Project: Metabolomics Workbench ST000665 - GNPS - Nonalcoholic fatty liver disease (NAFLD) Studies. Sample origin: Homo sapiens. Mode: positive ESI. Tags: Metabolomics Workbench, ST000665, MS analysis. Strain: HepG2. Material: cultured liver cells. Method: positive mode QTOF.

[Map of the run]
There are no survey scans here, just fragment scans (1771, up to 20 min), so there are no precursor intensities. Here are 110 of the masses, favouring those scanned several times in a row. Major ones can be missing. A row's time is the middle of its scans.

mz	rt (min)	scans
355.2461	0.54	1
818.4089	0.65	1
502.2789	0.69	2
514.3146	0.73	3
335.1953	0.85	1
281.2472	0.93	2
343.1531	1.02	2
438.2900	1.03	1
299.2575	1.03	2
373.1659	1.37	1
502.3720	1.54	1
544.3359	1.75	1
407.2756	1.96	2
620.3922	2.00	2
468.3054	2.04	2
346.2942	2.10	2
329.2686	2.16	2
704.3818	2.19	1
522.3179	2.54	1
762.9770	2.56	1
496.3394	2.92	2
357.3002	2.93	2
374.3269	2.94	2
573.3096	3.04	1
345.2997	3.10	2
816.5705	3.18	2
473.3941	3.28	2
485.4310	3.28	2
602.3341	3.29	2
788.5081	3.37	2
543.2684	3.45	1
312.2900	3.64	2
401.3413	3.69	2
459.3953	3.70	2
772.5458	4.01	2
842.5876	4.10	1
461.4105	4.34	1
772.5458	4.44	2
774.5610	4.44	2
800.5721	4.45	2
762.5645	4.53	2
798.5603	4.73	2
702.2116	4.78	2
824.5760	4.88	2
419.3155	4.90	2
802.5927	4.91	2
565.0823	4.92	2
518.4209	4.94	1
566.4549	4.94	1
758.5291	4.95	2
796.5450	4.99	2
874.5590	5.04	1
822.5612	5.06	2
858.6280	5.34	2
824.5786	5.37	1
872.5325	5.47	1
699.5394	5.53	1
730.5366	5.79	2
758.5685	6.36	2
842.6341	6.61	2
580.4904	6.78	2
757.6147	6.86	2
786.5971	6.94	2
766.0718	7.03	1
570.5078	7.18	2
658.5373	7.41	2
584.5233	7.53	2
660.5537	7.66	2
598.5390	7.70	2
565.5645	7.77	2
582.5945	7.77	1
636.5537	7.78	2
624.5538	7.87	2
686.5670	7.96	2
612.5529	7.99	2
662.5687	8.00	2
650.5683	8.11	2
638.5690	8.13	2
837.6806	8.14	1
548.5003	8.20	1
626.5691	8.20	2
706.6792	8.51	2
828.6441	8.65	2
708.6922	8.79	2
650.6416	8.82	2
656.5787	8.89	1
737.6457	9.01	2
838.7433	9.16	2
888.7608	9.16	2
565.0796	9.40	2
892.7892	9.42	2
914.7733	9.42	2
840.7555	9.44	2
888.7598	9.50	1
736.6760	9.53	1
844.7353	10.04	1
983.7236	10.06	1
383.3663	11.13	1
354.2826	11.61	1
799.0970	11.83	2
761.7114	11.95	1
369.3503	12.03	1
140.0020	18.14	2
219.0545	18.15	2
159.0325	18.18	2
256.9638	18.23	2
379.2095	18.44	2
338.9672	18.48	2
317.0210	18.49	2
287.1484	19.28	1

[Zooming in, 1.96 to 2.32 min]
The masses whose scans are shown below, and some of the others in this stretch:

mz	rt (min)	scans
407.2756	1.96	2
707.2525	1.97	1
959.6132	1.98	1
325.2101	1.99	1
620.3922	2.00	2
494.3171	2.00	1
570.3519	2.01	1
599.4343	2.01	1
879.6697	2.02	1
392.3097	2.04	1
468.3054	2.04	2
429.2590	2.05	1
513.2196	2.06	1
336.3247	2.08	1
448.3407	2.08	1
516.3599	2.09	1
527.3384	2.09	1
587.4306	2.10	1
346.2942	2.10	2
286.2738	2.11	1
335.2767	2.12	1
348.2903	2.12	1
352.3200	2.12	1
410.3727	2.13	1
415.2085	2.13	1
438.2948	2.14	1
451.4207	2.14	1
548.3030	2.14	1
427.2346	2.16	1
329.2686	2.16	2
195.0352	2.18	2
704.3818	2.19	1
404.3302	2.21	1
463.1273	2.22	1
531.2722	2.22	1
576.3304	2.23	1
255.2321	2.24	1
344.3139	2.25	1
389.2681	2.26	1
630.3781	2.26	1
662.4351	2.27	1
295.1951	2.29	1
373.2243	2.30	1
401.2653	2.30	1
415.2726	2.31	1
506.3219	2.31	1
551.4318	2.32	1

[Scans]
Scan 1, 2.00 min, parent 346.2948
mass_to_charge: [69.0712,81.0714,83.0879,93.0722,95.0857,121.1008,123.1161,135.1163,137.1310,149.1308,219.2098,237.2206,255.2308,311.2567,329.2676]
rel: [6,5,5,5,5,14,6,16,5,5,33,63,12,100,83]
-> Ion C19H40NO4+, likely [M+NH4]+ of C19H36O4; structure open.
Peaks:
- 69.0712 = C5H9+
- 81.0714 = C6H9+
- 95.0857 = C7H11+
- 121.1008 = C9H13+
- 123.1161 = C9H15+
- 135.1163 = C10H15+
- 219.2098 = C16H27+
- 237.2206 = C16H29O+
- 255.2308 = C16H31O2+
- 311.2567 = C19H35O3+
- 329.2676 = C19H37O4+

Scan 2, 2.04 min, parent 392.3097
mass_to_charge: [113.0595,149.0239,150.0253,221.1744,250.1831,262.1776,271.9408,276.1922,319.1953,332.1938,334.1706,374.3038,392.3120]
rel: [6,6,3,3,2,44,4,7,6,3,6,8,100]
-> Tentative composition C22H43NNaO3+.
Peaks:
- 113.0595 = C6H9O2+
- 262.1776 = C14H25NNaO2+
- 276.1922 = C15H27NNaO2+
- 374.3038 = C22H41NNaO2+
- 392.3120 = precursor

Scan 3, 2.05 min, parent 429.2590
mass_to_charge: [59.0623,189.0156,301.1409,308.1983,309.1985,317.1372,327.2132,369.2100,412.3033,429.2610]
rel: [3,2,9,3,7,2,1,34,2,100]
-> Ion formula C24H38NaO5+; adduct and structure open. Another ion of the same compound would help confirm this.

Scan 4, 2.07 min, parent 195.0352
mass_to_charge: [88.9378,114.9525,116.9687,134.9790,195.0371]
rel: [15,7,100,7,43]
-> Likely inorganic or metal-containing ion.

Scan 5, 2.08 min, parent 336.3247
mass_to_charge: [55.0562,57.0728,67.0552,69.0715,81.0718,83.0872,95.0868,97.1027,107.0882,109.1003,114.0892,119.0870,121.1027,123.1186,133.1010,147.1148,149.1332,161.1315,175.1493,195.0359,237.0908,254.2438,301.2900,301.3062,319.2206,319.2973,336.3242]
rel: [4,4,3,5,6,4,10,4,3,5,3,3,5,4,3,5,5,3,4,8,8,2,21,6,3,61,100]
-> Ion formula C22H42NO+; adduct and structure open. This scan alone may not settle the call.

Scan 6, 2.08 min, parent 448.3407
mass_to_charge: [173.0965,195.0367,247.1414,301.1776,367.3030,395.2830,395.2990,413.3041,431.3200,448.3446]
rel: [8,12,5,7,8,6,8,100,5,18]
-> Ion formula C27H46NO4+; adduct and structure open.
Peaks:
- 173.0965 = C12H13O+
- 367.3030 = C26H39O+
- 413.3041 = C27H41O3+
- 431.3200 = C27H43O4+
- 448.3446 = precursor

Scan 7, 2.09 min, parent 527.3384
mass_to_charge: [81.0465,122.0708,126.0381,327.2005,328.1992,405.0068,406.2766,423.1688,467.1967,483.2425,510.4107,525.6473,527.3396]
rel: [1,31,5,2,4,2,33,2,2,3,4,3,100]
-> Ion C30H47N4O2S+, likely [M]+ of C30H47N4O2S; structure open.
Ranked candidates for C30H47N4O2S [M]+:
- CCCCCC=CCC=CCCCCCCCC(=O)OCCc1sc[n+](Cc2cnc(C)nc2N)c1C (in silico) 0.13
- CCCCCC=CCC=CCCCCCCCC(=O)Nc1nc(C)ncc1C[n+]1csc(CCO)c1C (in silico) 0.06
- not listed 0.81
Peaks:
- 122.0708 = C6H8N3+
- 126.0381 = C6H8NS+
- 527.3396 = precursor

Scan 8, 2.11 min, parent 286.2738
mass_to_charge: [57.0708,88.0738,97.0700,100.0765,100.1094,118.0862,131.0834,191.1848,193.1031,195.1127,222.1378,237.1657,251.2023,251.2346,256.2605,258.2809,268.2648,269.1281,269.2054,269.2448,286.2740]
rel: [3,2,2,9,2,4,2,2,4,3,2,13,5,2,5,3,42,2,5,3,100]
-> Ion C17H36NO2+, likely [M+H]+ of C17H35NO2; structure open.
Peaks:
- 57.0708 = C4H9+
- 100.0765 = C5H10NO+
- 118.0862 = C5H12NO2+
- 258.2809 = C16H36NO+
- 268.2648 = C17H34NO+
- 286.2740 = precursor

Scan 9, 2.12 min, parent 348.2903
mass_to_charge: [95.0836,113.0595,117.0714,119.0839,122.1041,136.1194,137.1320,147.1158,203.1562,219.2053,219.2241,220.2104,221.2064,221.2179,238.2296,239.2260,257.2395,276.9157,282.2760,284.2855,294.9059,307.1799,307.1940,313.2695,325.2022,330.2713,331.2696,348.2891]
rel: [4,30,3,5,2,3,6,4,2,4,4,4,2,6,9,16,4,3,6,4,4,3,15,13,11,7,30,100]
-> Ion formula C22H38NO2+; adduct and structure open. This scan alone may not settle the call.

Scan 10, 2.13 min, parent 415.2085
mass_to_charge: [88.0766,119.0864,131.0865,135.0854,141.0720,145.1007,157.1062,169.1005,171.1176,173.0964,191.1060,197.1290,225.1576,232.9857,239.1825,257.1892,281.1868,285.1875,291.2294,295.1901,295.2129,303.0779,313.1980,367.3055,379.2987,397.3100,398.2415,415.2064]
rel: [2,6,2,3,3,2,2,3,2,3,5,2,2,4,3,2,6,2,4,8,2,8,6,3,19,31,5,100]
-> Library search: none. No confident formula. By mass alone: 171.1176 C13H15+, 131.0865 C10H11+, 119.0864 C9H11+, 88.0766 C4H10NO+.

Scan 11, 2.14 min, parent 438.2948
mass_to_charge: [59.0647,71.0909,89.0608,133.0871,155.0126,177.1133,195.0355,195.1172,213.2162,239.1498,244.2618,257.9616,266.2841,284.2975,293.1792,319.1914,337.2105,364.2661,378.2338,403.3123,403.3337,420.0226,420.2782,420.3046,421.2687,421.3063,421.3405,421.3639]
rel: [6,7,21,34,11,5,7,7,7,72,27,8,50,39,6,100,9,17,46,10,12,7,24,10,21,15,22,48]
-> Ion formula C21H45NO6P+; adduct and structure open. This scan alone may not settle the call.

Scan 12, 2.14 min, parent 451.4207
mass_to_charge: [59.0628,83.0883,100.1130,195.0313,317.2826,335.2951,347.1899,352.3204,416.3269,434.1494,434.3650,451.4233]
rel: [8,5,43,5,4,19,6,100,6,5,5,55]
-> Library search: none. Ranked ion formulas (unconfirmed): C28H55N2O2+ 0.15. By mass alone: 100.1130 C6H14N+.

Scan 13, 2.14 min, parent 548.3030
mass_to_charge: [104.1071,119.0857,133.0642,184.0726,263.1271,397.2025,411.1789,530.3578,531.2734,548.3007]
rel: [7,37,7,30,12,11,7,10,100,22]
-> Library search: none. No confident formula. By mass alone: 119.0857 C9H11+, 104.1071 C5H14NO+.

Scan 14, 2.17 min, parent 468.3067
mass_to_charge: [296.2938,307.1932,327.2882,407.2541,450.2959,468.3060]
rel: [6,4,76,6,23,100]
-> Level 3: LPE 17:0 | C22H46NO7P | [M+H]+. Branching and the place of the chain on the backbone are not determined.
Peaks:
- 296.2938 = C19H38NO+
- 327.2882 = C20H39O3+
- 407.2541 = C20H40O6P+
- 450.2959 = C22H45NO6P+
- 468.3060 = precursor

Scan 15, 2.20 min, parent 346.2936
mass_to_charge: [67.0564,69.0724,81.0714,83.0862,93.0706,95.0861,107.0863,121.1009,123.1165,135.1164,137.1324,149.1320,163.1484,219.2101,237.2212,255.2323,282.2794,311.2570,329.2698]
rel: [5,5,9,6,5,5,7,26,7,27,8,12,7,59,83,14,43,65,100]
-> Ion formula C19H40NO4+; adduct and structure open. Class: Glycerolipids.
Peaks:
- 81.0714 = C6H9+
- 83.0862 = C6H11+
- 93.0706 = C7H9+
- 95.0861 = C7H11+
- 107.0863 = C8H11+
- 121.1009 = C9H13+
- 123.1165 = C9H15+
- 135.1164 = C10H15+
- 137.1324 = C10H17+
- 149.1320 = C11H17+
- 163.1484 = C12H19+
- 219.2101 = C16H27+
- 237.2212 = C16H29O+
- 255.2323 = C16H31O2+
- 282.2794 = C18H36NO+
- 311.2570 = C19H35O3+
- 329.2698 = C19H37O4+

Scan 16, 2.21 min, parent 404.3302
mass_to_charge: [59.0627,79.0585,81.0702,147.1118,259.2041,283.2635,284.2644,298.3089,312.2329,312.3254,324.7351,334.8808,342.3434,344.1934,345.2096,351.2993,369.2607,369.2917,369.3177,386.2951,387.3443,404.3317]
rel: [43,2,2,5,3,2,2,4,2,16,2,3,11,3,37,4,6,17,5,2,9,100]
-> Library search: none. No confident formula. By mass alone: 147.1118 C6H15N2O2+, 81.0702 C6H9+.

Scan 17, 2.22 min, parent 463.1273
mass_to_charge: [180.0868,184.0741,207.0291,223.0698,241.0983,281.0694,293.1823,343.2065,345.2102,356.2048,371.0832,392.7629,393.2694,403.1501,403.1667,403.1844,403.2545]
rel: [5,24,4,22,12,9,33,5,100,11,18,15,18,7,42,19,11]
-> Likely siloxane background ion. This scan alone may not settle the call.

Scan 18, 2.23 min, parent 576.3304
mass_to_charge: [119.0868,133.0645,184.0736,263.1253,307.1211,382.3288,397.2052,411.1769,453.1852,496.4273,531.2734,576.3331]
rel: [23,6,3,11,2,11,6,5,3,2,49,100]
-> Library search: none. No confident formula. Losses from the precursor: C2H7N to 531.2734. By mass alone: 119.0868 C9H11+.

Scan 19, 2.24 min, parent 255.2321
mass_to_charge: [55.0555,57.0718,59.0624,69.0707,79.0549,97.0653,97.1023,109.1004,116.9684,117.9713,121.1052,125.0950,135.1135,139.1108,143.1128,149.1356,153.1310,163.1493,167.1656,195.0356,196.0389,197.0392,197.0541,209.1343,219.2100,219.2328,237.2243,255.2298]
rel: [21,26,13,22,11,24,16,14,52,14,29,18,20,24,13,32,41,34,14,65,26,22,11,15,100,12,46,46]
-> Ion formula C16H31O2+; adduct and structure open.

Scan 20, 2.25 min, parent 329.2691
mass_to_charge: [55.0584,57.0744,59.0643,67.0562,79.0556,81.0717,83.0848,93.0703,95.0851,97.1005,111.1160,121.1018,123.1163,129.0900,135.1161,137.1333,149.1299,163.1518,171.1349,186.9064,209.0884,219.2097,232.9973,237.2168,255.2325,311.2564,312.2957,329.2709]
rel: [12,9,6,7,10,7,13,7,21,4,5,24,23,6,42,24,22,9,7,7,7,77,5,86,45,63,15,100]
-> This mass peaks at the same time as that of scan 1, and together they fit one molecule, C19H36O4, as [M+NH4]+ there and [M+H]+ here. That would make the ion C19H37O4+.
Peaks:
- 79.0556 = C6H7+
- 83.0848 = C6H11+
- 93.0703 = C7H9+
- 95.0851 = C7H11+
- 97.1005 = C7H13+
- 111.1160 = C8H15+
- 121.1018 = C9H13+
- 123.1163 = C9H15+
- 129.0900 = C7H13O2+
- 135.1161 = C10H15+
- 137.1333 = C10H17+
- 219.2097 = C16H27+
- 255.2325 = C16H31O2+
- 311.2564 = C19H35O3+
- 329.2709 = precursor

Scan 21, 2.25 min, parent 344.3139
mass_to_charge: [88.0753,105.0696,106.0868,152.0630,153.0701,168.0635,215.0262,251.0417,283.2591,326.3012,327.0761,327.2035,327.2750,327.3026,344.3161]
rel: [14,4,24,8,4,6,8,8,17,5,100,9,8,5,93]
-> Ion formula C20H42NO3+; adduct and structure open.

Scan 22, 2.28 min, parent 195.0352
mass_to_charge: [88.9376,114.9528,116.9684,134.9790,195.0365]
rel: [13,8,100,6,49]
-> Likely inorganic or metal-containing ion.

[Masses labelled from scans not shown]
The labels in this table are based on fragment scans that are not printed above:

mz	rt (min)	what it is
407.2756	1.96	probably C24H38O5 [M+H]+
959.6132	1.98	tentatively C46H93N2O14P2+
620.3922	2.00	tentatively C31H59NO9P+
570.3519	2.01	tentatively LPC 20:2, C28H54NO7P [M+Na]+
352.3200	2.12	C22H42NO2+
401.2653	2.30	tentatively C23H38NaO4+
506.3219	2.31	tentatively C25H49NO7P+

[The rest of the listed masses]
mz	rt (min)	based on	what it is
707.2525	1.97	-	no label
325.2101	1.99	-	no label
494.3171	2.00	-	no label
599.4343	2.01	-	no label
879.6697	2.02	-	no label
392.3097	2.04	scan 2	tentatively C22H43NNaO3+
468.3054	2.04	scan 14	LPE 17:0, C22H46NO7P [M+H]+
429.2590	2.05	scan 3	probably C24H38NaO5+
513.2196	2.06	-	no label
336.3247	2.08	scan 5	probably C22H42NO+
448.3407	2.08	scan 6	C27H46NO4+
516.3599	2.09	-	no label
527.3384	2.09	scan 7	probably C30H47N4O2S [M]+
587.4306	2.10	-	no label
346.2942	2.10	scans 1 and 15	probably C19H36O4 [M+NH4]+
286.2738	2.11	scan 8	probably C17H35NO2 [M+H]+
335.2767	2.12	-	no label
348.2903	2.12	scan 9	probably C22H38NO2+
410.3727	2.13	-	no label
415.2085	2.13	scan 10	no label
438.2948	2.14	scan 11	probably C21H45NO6P+
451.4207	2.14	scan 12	no label
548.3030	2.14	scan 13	no label
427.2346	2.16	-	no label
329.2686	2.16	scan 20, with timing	probably [M+H]+ of the molecule that gives 346.2942 (C19H36O4)
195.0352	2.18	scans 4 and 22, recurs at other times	probably an inorganic or metal-containing ion (perhaps background, or a peak's tail)
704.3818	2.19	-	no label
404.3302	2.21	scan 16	no label
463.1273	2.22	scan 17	probably a siloxane background ion
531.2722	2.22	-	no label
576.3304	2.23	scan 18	no label
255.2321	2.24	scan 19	probably C16H31O2+
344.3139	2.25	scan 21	probably C20H42NO3+
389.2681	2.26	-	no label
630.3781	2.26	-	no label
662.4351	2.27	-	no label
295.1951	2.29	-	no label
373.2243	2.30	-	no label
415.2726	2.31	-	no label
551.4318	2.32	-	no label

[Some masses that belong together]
- At 2.10 min, 2 masses probably come from one molecule, C19H36O4: 346.2942 [M+NH4]+ and 329.2686 [M+H]+.